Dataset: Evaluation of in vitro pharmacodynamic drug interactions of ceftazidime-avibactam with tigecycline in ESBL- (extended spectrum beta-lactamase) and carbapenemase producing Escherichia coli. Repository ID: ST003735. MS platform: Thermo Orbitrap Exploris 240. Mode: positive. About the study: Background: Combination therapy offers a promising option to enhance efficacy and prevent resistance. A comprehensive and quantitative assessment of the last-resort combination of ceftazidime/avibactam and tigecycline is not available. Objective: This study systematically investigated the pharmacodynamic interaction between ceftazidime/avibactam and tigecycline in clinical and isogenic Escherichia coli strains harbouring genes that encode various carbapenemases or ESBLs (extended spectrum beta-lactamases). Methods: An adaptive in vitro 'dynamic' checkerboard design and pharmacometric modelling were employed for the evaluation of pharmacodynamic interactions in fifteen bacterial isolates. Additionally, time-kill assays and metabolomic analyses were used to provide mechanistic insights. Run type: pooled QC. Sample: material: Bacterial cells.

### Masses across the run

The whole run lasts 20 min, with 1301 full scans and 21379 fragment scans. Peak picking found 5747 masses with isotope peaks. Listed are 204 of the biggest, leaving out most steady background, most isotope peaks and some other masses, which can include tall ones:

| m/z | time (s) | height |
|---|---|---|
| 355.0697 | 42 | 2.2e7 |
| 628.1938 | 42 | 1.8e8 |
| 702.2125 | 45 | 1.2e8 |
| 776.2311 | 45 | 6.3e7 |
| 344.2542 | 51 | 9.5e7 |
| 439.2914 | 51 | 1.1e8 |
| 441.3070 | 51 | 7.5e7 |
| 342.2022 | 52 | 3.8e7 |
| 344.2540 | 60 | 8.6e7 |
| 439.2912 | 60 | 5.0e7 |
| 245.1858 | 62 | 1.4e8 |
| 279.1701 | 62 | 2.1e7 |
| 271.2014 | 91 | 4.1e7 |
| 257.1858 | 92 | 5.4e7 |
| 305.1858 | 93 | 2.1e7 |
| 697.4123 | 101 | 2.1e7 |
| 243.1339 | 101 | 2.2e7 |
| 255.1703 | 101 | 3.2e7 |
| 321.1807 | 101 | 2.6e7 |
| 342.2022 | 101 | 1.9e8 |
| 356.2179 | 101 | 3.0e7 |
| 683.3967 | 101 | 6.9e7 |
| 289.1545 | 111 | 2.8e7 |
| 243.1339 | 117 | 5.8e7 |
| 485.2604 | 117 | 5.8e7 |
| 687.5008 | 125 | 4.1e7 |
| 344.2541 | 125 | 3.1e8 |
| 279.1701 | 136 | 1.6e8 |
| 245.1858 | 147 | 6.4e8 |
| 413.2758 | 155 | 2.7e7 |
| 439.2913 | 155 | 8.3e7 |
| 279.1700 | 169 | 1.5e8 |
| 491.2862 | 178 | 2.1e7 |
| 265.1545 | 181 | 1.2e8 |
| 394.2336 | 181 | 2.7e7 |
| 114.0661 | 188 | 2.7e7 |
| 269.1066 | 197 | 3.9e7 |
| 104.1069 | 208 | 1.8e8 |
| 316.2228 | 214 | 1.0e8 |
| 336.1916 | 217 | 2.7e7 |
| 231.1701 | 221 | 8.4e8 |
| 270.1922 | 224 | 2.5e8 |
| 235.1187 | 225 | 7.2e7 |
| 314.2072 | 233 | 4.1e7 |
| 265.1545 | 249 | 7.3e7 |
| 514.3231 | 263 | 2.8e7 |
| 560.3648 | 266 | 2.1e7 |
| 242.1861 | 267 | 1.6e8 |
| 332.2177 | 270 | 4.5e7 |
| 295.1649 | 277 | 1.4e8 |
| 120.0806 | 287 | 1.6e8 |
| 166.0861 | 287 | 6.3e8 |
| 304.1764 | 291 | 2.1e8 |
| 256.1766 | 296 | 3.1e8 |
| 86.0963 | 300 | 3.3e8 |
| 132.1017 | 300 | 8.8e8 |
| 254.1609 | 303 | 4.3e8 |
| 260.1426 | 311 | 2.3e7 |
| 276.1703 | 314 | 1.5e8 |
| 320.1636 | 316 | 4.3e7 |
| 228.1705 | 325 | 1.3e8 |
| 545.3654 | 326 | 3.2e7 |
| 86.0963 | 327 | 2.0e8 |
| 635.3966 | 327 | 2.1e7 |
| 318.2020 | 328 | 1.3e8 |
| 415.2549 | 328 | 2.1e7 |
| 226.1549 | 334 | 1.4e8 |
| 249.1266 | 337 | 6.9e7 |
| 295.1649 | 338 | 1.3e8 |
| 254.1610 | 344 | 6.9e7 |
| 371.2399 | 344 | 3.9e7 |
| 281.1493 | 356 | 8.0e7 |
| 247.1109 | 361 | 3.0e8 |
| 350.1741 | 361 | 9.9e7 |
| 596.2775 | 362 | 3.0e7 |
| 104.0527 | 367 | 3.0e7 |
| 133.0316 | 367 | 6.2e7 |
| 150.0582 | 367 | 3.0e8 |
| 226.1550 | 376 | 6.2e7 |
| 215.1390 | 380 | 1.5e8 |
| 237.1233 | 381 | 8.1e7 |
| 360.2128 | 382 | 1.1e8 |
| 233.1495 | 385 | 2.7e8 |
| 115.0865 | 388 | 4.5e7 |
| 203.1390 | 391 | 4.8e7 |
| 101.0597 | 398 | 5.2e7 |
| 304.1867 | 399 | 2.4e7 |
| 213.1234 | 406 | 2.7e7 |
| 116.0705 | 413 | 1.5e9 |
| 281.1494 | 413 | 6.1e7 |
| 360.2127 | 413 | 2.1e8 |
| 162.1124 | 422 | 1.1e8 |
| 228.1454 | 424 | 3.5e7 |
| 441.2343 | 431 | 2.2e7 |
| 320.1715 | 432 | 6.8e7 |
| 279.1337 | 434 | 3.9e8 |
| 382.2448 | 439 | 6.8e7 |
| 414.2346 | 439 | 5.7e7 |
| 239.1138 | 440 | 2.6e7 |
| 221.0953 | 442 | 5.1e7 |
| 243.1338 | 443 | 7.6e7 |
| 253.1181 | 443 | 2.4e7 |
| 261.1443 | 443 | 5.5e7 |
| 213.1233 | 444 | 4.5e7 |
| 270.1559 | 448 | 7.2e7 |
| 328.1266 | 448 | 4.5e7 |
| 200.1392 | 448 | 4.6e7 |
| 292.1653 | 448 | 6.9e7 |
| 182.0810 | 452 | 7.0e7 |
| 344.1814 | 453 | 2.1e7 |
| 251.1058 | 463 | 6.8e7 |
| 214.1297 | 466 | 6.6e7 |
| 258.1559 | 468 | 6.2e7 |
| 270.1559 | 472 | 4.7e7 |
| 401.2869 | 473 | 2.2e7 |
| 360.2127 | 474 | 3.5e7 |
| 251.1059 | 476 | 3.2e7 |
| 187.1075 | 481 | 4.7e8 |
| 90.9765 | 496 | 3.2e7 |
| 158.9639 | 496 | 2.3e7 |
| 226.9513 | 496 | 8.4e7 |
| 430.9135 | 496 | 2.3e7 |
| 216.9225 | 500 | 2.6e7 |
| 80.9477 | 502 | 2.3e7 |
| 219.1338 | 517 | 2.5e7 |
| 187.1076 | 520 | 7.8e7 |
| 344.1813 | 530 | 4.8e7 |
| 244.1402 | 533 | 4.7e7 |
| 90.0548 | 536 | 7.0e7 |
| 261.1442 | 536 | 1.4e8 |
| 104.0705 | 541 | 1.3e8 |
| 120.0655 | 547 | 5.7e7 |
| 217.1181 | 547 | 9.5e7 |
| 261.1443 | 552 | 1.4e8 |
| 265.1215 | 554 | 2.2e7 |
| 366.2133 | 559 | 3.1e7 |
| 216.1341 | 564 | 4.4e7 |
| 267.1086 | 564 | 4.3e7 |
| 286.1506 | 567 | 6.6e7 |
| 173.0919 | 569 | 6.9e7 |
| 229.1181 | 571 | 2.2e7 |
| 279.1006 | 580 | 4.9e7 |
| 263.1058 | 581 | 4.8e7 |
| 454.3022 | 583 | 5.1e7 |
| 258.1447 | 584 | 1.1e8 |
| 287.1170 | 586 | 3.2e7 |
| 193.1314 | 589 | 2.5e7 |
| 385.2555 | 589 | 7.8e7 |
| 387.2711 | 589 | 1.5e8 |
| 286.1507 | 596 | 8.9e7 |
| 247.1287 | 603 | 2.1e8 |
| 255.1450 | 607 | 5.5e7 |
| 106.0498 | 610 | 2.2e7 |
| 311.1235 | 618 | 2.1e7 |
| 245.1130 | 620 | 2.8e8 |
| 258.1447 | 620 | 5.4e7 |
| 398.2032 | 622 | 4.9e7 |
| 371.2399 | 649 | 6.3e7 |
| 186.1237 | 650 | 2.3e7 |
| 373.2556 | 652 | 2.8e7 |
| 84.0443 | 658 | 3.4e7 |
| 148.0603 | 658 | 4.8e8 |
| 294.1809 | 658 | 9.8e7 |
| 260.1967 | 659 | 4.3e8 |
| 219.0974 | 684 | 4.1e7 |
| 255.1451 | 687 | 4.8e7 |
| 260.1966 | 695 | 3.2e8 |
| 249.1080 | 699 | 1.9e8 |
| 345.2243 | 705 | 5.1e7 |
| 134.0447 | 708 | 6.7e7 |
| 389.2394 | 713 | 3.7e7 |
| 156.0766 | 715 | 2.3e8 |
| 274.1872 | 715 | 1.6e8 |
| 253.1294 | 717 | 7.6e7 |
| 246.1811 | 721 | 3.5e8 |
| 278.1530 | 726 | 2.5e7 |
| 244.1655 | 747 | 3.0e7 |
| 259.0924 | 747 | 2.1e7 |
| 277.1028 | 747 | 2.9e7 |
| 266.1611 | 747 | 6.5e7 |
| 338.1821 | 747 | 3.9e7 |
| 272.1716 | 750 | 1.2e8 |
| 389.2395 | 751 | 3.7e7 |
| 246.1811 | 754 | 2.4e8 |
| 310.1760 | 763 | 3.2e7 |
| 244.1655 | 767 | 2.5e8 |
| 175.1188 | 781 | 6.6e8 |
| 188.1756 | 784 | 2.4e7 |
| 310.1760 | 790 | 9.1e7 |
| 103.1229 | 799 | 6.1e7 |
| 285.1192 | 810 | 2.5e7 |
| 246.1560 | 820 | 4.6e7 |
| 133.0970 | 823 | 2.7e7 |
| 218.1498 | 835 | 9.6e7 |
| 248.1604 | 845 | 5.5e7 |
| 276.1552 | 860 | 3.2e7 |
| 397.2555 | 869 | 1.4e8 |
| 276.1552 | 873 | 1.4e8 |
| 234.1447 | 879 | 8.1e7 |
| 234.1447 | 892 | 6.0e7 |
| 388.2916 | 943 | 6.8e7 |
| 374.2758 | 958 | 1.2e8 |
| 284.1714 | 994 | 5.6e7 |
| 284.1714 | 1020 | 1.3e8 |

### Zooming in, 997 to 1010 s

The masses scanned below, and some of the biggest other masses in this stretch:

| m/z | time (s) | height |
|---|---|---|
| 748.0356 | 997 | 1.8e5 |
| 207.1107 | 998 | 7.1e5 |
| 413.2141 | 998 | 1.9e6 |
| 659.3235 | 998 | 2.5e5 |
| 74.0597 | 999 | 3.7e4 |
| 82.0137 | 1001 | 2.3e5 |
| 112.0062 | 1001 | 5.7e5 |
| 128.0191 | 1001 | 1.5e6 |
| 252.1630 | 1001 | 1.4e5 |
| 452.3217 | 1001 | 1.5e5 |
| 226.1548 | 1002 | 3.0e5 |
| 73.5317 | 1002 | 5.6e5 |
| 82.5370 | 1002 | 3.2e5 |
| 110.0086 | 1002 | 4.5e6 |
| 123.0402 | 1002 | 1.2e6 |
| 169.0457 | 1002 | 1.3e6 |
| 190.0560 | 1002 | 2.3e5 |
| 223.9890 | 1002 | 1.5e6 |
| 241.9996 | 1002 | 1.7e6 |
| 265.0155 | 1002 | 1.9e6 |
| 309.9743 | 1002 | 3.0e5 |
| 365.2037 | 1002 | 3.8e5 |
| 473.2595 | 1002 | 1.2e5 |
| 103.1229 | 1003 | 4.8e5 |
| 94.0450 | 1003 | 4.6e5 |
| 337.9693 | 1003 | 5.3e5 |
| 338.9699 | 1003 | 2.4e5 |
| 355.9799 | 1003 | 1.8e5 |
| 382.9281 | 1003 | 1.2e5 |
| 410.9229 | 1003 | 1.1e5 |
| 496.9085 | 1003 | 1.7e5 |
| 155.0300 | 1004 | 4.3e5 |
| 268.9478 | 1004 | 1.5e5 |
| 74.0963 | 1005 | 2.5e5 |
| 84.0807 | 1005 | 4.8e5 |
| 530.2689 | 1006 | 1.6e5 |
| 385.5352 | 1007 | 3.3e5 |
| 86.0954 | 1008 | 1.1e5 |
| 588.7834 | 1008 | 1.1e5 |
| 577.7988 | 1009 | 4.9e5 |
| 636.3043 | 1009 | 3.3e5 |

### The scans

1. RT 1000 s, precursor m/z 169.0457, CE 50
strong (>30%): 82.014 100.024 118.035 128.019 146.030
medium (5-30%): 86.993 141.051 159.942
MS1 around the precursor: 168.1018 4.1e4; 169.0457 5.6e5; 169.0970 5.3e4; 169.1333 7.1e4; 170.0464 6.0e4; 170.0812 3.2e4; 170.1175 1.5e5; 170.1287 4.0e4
Reads as magnesium adduct ion (MgC5H9N2O3+).

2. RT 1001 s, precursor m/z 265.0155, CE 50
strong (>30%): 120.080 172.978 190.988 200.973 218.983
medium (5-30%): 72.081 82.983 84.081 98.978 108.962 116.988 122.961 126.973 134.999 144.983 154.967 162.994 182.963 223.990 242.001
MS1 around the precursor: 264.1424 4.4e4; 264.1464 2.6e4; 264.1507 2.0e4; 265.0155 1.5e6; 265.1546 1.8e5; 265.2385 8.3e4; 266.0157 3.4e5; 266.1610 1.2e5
Reads as inorganic or metal-containing ion.

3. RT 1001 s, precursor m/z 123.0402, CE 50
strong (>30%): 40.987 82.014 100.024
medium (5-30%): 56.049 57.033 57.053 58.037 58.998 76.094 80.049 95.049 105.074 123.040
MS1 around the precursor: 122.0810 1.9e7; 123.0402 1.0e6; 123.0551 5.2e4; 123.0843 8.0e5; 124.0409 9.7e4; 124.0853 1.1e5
Reads as magnesium adduct ion (MgC4H7N2O+).

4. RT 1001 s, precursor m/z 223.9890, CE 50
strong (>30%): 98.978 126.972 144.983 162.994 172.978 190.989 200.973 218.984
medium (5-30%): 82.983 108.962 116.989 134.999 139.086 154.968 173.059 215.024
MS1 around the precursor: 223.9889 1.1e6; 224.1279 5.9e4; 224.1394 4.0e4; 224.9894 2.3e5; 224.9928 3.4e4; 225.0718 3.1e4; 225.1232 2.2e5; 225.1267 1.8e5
Reads as inorganic or metal-containing ion.

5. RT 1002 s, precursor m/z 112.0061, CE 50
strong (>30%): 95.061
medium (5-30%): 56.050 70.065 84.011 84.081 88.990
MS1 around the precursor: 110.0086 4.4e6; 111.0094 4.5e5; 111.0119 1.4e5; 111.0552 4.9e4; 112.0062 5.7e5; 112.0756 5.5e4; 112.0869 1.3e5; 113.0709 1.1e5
Neutral losses: CO to 84.011.

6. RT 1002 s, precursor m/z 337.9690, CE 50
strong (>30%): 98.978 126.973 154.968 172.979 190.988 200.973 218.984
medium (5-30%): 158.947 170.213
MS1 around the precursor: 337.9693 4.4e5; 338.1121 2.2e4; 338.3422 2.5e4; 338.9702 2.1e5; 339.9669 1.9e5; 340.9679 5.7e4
Reads as inorganic or metal-containing ion.

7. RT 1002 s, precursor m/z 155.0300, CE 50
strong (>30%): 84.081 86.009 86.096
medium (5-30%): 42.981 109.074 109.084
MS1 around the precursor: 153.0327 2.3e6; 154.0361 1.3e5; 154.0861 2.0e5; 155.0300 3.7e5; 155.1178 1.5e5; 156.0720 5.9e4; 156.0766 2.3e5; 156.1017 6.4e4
Not annotated.

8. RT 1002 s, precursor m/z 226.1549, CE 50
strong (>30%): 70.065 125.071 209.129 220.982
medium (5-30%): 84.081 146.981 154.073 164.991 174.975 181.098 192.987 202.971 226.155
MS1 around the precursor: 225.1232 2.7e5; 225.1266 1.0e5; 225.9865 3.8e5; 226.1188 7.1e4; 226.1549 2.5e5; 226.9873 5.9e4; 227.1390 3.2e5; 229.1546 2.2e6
Ion C11H20N3O2+, likely [M+H]+ of C11H19N3O2; structure open. Class: Carboxylic acids and derivatives. The spectrum may be mixed.
Assigned peaks: 70.065: C4H8N+ | 84.081: C5H10N+ | 125.071: C6H9N2O+ | 154.073: C7H10N2O2+• | 181.098: C9H13N2O2+ | 209.129: C11H17N2O2+ | 226.155: precursor

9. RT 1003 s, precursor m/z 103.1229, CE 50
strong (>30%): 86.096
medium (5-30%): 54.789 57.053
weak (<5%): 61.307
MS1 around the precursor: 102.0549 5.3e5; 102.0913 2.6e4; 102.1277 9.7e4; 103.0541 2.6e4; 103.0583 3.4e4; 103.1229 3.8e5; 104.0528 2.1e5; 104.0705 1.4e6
Ion C5H15N2+, likely [M+H]+ of C5H14N2; structure open. Class: Organonitrogen compounds.
Possible structures for C5H14N2 [M+H]+ (probability): Cadaverine, NCCCCCN (0.13) | Dimethylaminopropylamine, CN(C)CCCN (0.03) | other (0.84)
Assigned peaks: 86.096: C5H12N+

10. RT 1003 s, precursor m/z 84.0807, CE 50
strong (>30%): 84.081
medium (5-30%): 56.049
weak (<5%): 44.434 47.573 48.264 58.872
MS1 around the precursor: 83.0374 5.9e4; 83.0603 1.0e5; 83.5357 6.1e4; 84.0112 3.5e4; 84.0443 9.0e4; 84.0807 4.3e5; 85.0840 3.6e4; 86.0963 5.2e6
Ion C5H10N+, likely [M+H]+ of C5H9N; structure open. This scan alone may not settle the call.
Possible structures (probability): Pentanenitrile, CCCCC#N as [M+H]+ (0.17) | Prolinol, OCC1CCCN1 as [M+H-H2O]+ (0.03) | other (0.80)
Assigned peaks: 56.049: C3H6N+ | 84.081: precursor

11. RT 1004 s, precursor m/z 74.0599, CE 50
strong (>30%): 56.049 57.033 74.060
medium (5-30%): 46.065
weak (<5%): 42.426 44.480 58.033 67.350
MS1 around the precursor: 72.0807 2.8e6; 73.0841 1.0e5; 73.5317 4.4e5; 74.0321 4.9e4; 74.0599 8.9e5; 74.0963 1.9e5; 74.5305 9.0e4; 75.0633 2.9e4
Ion C3H8NO+, likely [M+H]+ of C3H7NO; structure open.
Possible structures for C3H7NO [M+H]+ (probability): Aminoacetone, CC(=O)CN (0.39) | Propanamide, CCC(N)=O (0.09) | 2-aminoprop-2-en-1-ol, C=C(N)CO (0.03) | other (0.49)
Assigned peaks: 46.065: C2H8N+ | 56.049: C3H6N+ | 57.033: C3H5O+ | 74.060: precursor

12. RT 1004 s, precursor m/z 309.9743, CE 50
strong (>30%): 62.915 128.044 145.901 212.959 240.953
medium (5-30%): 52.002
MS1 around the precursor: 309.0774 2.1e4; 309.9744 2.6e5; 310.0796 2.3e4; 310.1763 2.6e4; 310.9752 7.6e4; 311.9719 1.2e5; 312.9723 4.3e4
Reads as inorganic or metal-containing ion.

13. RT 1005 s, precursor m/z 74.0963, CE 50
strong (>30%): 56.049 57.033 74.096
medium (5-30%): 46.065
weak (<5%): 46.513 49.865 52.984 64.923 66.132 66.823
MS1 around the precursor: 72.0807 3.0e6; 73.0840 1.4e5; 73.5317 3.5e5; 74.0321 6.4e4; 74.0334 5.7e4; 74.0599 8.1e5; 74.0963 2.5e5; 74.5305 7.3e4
Ion formula probably C4H12N+. The spectrum may be mixed.

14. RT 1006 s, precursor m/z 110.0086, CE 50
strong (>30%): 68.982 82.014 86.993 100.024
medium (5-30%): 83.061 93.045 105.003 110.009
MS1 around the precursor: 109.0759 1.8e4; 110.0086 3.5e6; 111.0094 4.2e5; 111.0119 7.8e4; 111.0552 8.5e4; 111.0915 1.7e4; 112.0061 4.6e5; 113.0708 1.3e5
Reads as magnesium adduct ion (MgC3H4NO2+).

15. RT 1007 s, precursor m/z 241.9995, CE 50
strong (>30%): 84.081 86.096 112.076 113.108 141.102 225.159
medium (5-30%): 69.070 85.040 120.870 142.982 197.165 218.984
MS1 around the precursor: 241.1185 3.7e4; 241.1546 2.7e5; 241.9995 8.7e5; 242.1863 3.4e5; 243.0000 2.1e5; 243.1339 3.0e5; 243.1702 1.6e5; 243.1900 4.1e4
No confident match or formula.

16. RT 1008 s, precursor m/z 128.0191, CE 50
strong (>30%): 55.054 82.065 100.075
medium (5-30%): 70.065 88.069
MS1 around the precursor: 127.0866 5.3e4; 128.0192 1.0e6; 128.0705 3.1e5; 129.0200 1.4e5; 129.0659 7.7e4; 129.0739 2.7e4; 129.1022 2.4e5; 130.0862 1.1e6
No confident match or formula.

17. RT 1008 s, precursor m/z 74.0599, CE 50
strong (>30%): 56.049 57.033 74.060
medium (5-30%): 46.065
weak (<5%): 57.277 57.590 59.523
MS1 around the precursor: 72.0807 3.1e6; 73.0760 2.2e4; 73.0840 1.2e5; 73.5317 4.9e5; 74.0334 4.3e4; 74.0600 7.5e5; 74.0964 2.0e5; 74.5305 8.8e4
Ion C3H8NO+, likely [M+H]+ of C3H7NO; structure open.
Possible structures for C3H7NO [M+H]+ (probability): Aminoacetone, CC(=O)CN (0.39) | Propanamide, CCC(N)=O (0.09) | 2-aminoprop-2-en-1-ol, C=C(N)CO (0.03) | other (0.49)
Assigned peaks: 46.065: C2H8N+ | 56.049: C3H6N+ | 57.033: C3H5O+ | 74.060: precursor

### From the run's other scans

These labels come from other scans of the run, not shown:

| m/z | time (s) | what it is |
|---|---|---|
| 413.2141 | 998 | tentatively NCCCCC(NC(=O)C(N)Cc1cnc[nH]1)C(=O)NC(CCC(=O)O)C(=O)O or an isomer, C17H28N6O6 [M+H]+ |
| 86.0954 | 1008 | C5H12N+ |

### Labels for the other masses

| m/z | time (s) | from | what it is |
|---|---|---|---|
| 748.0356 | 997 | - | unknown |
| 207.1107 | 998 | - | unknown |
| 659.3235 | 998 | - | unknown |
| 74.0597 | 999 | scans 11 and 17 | probably C3H7NO [M+H]+ |
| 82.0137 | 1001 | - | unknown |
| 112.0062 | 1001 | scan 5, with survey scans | probably an isotope peak of 110.0086 |
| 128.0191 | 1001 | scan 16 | unknown |
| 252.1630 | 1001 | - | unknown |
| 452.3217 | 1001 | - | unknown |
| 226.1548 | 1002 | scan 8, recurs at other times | probably C11H19N3O2 [M+H]+ (the spectrum may be mixed) (perhaps background, or a peak's tail) |
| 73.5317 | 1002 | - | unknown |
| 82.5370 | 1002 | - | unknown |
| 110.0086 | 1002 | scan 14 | probably a magnesium adduct ion |
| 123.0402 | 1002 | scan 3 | probably a magnesium adduct ion |
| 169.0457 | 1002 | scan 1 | probably a magnesium adduct ion |
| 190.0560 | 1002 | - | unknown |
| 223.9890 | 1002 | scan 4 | probably an inorganic or metal-containing ion |
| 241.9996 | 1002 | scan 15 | unknown |
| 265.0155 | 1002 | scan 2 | probably an inorganic or metal-containing ion |
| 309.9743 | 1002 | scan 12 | probably an inorganic or metal-containing ion |
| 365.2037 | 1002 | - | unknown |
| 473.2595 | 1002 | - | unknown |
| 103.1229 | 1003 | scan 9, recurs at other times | probably C5H14N2 [M+H]+ (perhaps background, or a peak's tail) |
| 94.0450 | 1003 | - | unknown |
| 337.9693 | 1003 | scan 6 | probably an inorganic or metal-containing ion |
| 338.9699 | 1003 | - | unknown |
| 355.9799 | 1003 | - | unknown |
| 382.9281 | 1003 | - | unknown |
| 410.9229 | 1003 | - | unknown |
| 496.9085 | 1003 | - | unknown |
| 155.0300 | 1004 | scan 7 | unknown |
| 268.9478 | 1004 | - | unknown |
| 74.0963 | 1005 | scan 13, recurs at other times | tentatively C4H12N+ (the spectrum may be mixed) (perhaps background, or a peak's tail) |
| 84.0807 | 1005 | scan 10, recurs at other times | probably C5H9N [M+H]+ (perhaps background, or a peak's tail) |
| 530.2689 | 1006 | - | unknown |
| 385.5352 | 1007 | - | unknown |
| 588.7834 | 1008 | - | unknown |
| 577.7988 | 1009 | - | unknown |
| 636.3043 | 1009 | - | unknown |